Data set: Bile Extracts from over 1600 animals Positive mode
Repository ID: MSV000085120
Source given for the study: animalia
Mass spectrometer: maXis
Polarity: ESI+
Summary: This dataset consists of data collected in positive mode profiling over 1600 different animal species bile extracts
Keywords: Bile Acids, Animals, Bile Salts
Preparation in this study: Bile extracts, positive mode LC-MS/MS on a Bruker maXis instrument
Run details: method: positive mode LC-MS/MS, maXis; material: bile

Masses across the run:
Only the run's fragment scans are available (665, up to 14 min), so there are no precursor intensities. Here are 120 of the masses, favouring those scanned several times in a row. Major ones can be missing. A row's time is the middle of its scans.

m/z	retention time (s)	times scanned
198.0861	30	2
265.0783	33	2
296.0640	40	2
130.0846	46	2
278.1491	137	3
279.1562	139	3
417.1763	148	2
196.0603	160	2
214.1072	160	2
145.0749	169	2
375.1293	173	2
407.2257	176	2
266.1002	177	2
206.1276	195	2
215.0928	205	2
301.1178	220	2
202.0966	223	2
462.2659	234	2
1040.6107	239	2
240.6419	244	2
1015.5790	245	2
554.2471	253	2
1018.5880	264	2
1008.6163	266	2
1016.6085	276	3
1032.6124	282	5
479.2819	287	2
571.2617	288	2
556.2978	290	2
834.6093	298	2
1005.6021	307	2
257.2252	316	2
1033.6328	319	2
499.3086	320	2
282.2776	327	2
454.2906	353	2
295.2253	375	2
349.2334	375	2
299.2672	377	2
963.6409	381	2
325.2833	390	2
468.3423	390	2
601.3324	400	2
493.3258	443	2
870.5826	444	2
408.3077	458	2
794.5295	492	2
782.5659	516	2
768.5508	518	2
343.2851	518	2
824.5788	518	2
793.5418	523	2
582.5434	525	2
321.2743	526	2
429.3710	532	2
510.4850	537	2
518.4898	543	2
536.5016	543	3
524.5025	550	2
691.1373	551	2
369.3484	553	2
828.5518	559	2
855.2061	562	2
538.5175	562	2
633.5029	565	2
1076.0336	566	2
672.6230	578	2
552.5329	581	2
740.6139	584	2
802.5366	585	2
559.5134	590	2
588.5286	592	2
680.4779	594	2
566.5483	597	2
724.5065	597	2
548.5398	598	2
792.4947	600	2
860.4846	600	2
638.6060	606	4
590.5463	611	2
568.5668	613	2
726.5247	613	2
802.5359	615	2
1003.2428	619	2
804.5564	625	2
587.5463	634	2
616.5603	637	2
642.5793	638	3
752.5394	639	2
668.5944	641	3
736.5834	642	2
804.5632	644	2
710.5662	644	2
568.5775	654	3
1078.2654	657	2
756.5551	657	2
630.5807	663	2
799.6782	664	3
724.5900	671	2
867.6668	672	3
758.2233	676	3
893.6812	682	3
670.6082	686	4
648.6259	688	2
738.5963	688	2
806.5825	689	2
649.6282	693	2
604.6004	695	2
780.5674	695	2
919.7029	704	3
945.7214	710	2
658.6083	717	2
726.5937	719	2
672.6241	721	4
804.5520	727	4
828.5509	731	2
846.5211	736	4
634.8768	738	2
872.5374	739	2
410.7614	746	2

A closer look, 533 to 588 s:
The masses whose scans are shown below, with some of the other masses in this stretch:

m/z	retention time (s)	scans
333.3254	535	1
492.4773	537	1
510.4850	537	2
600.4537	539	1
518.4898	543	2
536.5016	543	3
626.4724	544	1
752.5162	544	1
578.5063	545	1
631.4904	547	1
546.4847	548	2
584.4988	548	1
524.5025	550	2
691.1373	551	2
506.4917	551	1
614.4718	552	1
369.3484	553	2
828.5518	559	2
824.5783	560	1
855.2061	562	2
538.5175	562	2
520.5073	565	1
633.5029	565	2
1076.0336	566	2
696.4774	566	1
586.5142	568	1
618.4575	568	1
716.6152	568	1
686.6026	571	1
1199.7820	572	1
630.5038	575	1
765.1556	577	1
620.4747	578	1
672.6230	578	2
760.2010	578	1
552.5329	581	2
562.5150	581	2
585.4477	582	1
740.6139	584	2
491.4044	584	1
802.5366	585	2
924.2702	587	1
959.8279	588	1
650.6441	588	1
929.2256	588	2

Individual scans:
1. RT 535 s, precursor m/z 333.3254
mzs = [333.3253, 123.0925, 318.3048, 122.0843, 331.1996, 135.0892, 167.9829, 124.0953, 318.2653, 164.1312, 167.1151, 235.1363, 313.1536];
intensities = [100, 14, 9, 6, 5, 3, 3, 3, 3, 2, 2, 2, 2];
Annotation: Tentative composition C22H41N2+.

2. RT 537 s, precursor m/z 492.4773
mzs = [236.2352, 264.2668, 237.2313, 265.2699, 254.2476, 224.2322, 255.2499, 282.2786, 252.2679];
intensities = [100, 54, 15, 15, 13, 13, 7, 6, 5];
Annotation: Cer 32:1;O2, C32H63NO3, [M+H-H2O]+; ceramide by its class-specific fragments. Only the total of carbons and double bonds is known.
Fragment ions:
  m/z 282.2786 C18H36NO+
  m/z 264.2668 C18H34N+
  m/z 254.2476 C16H32NO+
  m/z 252.2679 C17H34N+
  m/z 236.2352 C16H30N+

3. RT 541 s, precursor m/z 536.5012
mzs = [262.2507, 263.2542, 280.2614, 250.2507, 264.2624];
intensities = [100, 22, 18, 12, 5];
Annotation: Ion C34H66NO3+, likely [M+H]+ of C34H65NO3; structure open. Estimated probability 0.99. Likely class: Sphingolipids.
Fragment ions:
  m/z 280.2614 C18H34NO+
  m/z 262.2507 C18H32N+
  m/z 250.2507 C17H32N+

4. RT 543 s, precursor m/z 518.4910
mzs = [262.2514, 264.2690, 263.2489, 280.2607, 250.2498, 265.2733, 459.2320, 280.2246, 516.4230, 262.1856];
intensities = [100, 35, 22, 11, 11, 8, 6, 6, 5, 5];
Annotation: Level 3: Cer 34:2;O2 | C34H65NO3 | [M+H-H2O]+. Sum composition; the individual chains are not resolved.
Fragment ions:
  m/z 280.2607 C18H34NO+
  m/z 280.2246 C17H30NO2+
  m/z 264.2690 C18H34N+
  m/z 262.2514 C18H32N+
  m/z 250.2498 C17H32N+

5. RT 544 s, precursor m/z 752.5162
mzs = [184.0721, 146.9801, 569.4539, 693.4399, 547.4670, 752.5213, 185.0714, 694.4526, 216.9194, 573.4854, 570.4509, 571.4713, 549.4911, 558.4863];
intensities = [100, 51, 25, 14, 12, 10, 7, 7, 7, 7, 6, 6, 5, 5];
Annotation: Tentative composition C42H75NO8P+. Estimated probability 0.50.
Fragment ions:
  m/z 752.5213 C42H75NO8P+ (precursor)
  m/z 693.4399 C39H66O8P+ (loss of C3H9N)
  m/z 573.4854 C37H65O4+
  m/z 571.4713 C37H63O4+
  m/z 558.4863 C36H64NO3+
  m/z 547.4670 C35H63O4+
  m/z 184.0721 C5H15NO4P+

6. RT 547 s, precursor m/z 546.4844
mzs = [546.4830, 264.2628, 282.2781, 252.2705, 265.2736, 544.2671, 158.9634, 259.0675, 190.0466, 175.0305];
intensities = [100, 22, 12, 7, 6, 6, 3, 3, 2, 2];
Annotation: Likely the lipid Cer 33:1;O2 (C33H65NO3, [M+Na]+). Estimated probability 0.72.
Fragment ions:
  m/z 546.4830 C33H65NNaO3+ (precursor)
  m/z 282.2781 C18H36NO+
  m/z 264.2628 C16H35NNa+

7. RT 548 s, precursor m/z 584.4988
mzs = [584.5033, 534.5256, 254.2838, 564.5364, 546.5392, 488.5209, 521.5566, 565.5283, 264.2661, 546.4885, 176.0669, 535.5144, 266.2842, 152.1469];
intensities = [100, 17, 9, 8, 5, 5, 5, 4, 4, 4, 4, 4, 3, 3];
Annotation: Tentative composition C38H66NO3+. A better scan would help confirm this.

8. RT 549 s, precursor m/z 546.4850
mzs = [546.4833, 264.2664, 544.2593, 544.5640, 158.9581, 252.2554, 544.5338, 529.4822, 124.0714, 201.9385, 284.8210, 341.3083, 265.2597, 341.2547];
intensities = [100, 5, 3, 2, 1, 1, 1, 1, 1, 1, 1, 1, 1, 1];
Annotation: Tentative composition C33H65NNaO3+. A better scan would help confirm this.

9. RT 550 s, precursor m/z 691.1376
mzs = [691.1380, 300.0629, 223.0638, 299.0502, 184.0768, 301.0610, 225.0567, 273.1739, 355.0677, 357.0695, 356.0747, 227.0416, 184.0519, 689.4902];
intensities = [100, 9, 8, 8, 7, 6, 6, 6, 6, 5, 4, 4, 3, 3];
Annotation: Likely inorganic or metal-containing ion. A better scan would help confirm this. Estimated probability 0.76.

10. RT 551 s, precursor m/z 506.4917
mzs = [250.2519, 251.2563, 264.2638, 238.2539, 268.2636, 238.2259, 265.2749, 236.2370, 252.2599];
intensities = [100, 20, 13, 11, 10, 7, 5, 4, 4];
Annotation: Tentatively the lipid Cer 33:1;O2 (C33H65NO3, [M+H-H2O]+). A better scan would help confirm this. Estimated probability 0.53.
Fragment ions:
  m/z 268.2636 C17H34NO+
  m/z 250.2519 C17H32N+
  m/z 236.2370 C16H30N+

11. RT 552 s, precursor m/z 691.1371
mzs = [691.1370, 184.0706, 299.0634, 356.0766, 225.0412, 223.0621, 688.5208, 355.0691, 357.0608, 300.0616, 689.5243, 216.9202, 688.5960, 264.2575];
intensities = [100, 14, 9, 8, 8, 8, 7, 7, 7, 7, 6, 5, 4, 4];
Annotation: Likely inorganic or metal-containing ion. A better scan would help confirm this. Estimated probability 0.77.

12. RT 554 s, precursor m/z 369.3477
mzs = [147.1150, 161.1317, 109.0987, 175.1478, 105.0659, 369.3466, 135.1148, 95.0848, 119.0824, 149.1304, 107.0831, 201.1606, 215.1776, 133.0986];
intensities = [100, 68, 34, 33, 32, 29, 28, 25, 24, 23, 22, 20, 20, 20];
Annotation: Ion C27H45+, likely [M+H-2H2O]+ of C27H48O2; structure open. Estimated probability 0.83. Likely class: Steroids and steroid derivatives.
Ranked candidates for C27H48O2 [M+H-2H2O]+:
  5-beta-cholestan-3-beta,6-beta-diol, CC(C)CCCC(C)C1CCC2C3CC(O)C4CC(O)CCC4(C)C3CCC12C 0.13
  CC(C)CCCC(C)C1CCC2C3CCC4CC(O)CC(O)C4(C)C3CCC12C 0.06
  5beta-cholestane-3alpha,7alpha-diol, CC(C)CCCC(C)C1CCC2C3C(O)CC4CC(O)CCC4(C)C3CCC12C 0.05
  5alpha-Hydroxycholesterol, CC(C)CCCC(C)C1CCC2C3CCC4(O)CC(O)CCC4(C)C3CCC12C 0.05
  other 0.71
Fragment ions:
  m/z 369.3466 C27H45+ (precursor)
  m/z 215.1776 C16H23+
  m/z 201.1606 C15H21+
  m/z 175.1478 C13H19+
  m/z 161.1317 C12H17+
  m/z 149.1304 C11H17+
  m/z 147.1150 C11H15+
  m/z 135.1148 C10H15+
  m/z 95.0848 C7H11+

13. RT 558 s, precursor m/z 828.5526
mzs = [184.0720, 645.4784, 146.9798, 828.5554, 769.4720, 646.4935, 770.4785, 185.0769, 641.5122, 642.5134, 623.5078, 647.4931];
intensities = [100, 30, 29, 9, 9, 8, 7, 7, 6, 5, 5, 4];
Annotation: Tentative composition C46H80NNaO8P+. Estimated probability 0.63. Likely class: Glycerophospholipids.
Fragment ions:
  m/z 828.5554 C46H80NNaO8P+ (precursor)
  m/z 769.4720 C43H71NaO8P+ (loss of C3H9N)
  m/z 146.9798 C2H5NaO4P+

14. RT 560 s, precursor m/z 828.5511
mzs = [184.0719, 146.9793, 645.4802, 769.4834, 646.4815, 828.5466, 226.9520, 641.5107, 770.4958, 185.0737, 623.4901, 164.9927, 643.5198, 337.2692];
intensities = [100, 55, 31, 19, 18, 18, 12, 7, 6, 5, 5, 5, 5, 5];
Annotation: Tentative composition C48H79NO8P+. Estimated probability 0.76. Likely class: Glycerophospholipids.
Fragment ions:
  m/z 828.5466 C48H79NO8P+ (precursor)
  m/z 337.2692 C21H37O3+
  m/z 184.0719 C5H15NO4P+
  m/z 164.9927 C4H6O5P+

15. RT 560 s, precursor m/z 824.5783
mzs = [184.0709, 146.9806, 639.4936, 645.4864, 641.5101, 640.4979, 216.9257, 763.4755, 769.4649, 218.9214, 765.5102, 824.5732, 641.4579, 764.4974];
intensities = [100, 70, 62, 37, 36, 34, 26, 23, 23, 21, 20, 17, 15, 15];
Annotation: Ion C46H83NO9P+, likely [M+H]+ of C46H82NO9P; structure open. Estimated probability 0.76. Likely class: Glycerophospholipids.
Fragment ions:
  m/z 824.5732 C46H83NO9P+ (precursor)
  m/z 640.4979 C37H71NO5P+
  m/z 184.0709 C5H15NO4P+

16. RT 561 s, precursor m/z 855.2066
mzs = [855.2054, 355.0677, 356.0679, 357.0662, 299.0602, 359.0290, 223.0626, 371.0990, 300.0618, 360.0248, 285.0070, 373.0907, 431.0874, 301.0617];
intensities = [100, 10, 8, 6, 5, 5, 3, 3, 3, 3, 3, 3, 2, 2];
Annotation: Tentative composition C42H40NaO18+. A better scan would help confirm this. Estimated probability 0.77.
Fragment ions:
  m/z 855.2054 C42H40NaO18+ (precursor)
  m/z 371.0990 C25H16NaO2+
  m/z 299.0602 C9H15O11+

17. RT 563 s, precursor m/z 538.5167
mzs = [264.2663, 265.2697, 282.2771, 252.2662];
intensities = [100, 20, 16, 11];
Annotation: Level 3: Cer 18:1;O2/16:0 | C34H67NO3 | [M+H]+. Double-bond positions are not determined.
Fragment ions:
  m/z 282.2771 C18H36NO+
  m/z 264.2663 C18H34N+
  m/z 252.2662 C17H34N+

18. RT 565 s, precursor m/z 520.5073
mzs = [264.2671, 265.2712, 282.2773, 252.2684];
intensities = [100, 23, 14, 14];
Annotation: The ion is C34H66NO2+. Estimated probability 1.00. Likely class: Sphingolipids.
Fragment ions:
  m/z 282.2773 C18H36NO+
  m/z 264.2671 C18H34N+
  m/z 252.2684 C17H34N+

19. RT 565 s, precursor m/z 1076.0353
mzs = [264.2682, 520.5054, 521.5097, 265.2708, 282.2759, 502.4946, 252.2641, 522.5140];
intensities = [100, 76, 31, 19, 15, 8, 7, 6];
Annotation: Comes out with scan 17, and the two masses fit one molecule, C34H67NO3, as [M+H]+ there and [2M+H]+ here. That would make the ion C68H135N2O6+.

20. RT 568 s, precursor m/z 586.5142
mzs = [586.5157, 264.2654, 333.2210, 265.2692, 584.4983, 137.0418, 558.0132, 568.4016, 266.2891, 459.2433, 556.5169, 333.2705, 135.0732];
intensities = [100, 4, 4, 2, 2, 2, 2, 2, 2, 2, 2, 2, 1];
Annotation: Tentative composition C38H68NO3+. A better scan would help confirm this.

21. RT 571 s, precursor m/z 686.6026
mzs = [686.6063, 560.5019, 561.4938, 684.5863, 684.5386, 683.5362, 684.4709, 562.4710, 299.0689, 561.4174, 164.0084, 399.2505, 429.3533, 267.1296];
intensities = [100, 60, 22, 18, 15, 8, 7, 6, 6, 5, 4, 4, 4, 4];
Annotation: Likely inorganic or metal-containing ion. A better scan would help confirm this. Estimated probability 0.78.

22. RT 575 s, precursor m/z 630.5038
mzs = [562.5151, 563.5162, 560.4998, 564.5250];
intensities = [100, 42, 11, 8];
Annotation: Likely inorganic or metal-containing ion. Estimated probability 0.80.

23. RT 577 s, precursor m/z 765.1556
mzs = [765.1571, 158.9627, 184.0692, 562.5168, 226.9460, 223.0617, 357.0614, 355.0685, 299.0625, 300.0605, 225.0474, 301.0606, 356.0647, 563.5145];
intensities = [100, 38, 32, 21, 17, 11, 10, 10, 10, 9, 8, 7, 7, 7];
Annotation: Likely siloxane background ion. A better scan would help confirm this. Estimated probability 0.93.

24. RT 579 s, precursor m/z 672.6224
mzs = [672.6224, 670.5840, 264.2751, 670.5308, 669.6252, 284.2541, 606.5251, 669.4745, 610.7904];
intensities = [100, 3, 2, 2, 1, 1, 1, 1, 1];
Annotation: The ion is C42H83NNaO3+. Another ion of the same compound would help confirm this.

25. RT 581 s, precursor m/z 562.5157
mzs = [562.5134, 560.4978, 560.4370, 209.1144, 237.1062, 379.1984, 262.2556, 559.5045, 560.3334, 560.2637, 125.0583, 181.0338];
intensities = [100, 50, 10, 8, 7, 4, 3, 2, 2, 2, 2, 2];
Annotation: The ion is C36H68NO3+. A better scan would help confirm this.

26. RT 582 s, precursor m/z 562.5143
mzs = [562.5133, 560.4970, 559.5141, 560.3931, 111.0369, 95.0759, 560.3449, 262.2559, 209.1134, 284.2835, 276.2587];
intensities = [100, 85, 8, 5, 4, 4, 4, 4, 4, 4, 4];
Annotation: Tentative composition C36H68NO3+. A better scan would help confirm this.

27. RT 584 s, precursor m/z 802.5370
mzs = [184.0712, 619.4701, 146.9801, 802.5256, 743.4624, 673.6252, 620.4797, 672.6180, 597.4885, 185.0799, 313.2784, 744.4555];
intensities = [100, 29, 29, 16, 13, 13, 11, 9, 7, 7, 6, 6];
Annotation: Ion C46H77NO8P+, likely [M+H]+ of C46H76NO8P; structure open. Estimated probability 0.76. Likely class: Glycerophospholipids.
Fragment ions:
  m/z 802.5256 C46H77NO8P+ (precursor)
  m/z 744.4555 C42H67NO8P+ (loss of C4H10)
  m/z 743.4624 C43H68O8P+ (loss of C3H9N)
  m/z 597.4885 C39H65O4+
  m/z 185.0799 C9H13O4+
  m/z 184.0712 C5H15NO4P+

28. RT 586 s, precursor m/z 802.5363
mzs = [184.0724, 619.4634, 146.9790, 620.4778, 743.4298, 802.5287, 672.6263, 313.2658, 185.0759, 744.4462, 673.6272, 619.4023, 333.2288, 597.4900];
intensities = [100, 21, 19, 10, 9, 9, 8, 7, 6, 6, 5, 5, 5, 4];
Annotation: Ion C46H77NO8P+, likely [M+H]+ of C46H76NO8P; structure open. Estimated probability 0.90. Likely class: Glycerophospholipids.
Fragment ions:
  m/z 802.5287 C46H77NO8P+ (precursor)
  m/z 184.0724 C5H15NO4P+

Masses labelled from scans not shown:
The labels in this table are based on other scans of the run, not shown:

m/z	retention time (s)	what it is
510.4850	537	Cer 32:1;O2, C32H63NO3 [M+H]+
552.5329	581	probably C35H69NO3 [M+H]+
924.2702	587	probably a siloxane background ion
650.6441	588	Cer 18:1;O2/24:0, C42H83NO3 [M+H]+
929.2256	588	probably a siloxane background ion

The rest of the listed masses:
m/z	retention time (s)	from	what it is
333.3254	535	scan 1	tentatively C22H41N2+
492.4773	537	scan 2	Cer 32:1;O2, C32H63NO3 [M+H-H2O]+
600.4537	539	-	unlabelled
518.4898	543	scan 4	Cer 34:2;O2, C34H65NO3 [M+H-H2O]+
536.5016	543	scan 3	probably C34H65NO3 [M+H]+
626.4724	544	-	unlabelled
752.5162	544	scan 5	tentatively C42H75NO8P+
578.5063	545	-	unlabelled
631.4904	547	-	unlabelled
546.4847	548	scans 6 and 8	likely Cer 33:1;O2, C33H65NO3 [M+Na]+
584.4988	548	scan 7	tentatively C38H66NO3+
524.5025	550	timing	probably [M+H]+ of the molecule that gives 546.4847 (likely Cer 33:1;O2)
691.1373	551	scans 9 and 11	probably an inorganic or metal-containing ion
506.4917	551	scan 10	tentatively Cer 33:1;O2, C33H65NO3 [M+H-H2O]+
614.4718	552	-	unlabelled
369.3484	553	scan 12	probably C27H48O2 [M+H-2H2O]+
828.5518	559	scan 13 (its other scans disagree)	tentatively C46H80NNaO8P+
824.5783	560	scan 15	probably C46H82NO9P [M+H]+
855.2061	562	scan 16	tentatively C42H40NaO18+
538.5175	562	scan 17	Cer 18:1;O2/16:0, C34H67NO3 [M+H]+
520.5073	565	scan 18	C34H66NO2+
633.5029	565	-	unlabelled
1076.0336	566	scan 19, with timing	probably [2M+H]+ of the molecule that gives 538.5175 (Cer 18:1;O2/16:0)
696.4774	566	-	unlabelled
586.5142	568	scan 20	tentatively C38H68NO3+
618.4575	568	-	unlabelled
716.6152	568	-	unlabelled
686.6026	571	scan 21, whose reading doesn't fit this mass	unlabelled
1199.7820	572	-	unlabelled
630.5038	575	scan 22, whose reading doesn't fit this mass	unlabelled
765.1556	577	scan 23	probably a siloxane background ion
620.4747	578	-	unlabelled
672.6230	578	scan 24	probably C42H83NNaO3+
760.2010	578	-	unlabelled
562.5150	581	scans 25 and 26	probably C36H68NO3+
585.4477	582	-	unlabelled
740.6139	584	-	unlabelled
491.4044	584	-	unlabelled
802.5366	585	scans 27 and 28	probably C46H76NO8P [M+H]+
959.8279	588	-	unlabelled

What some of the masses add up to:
- At 548 s, 2 masses probably come from one molecule, likely Cer 33:1;O2 (C33H65NO3): 546.4847 [M+Na]+ and 524.5025 [M+H]+.
- At 562 s, 2 masses probably come from one molecule, Cer 18:1;O2/16:0 (C34H67NO3): 538.5175 [M+H]+ and 1076.0336 [2M+H]+.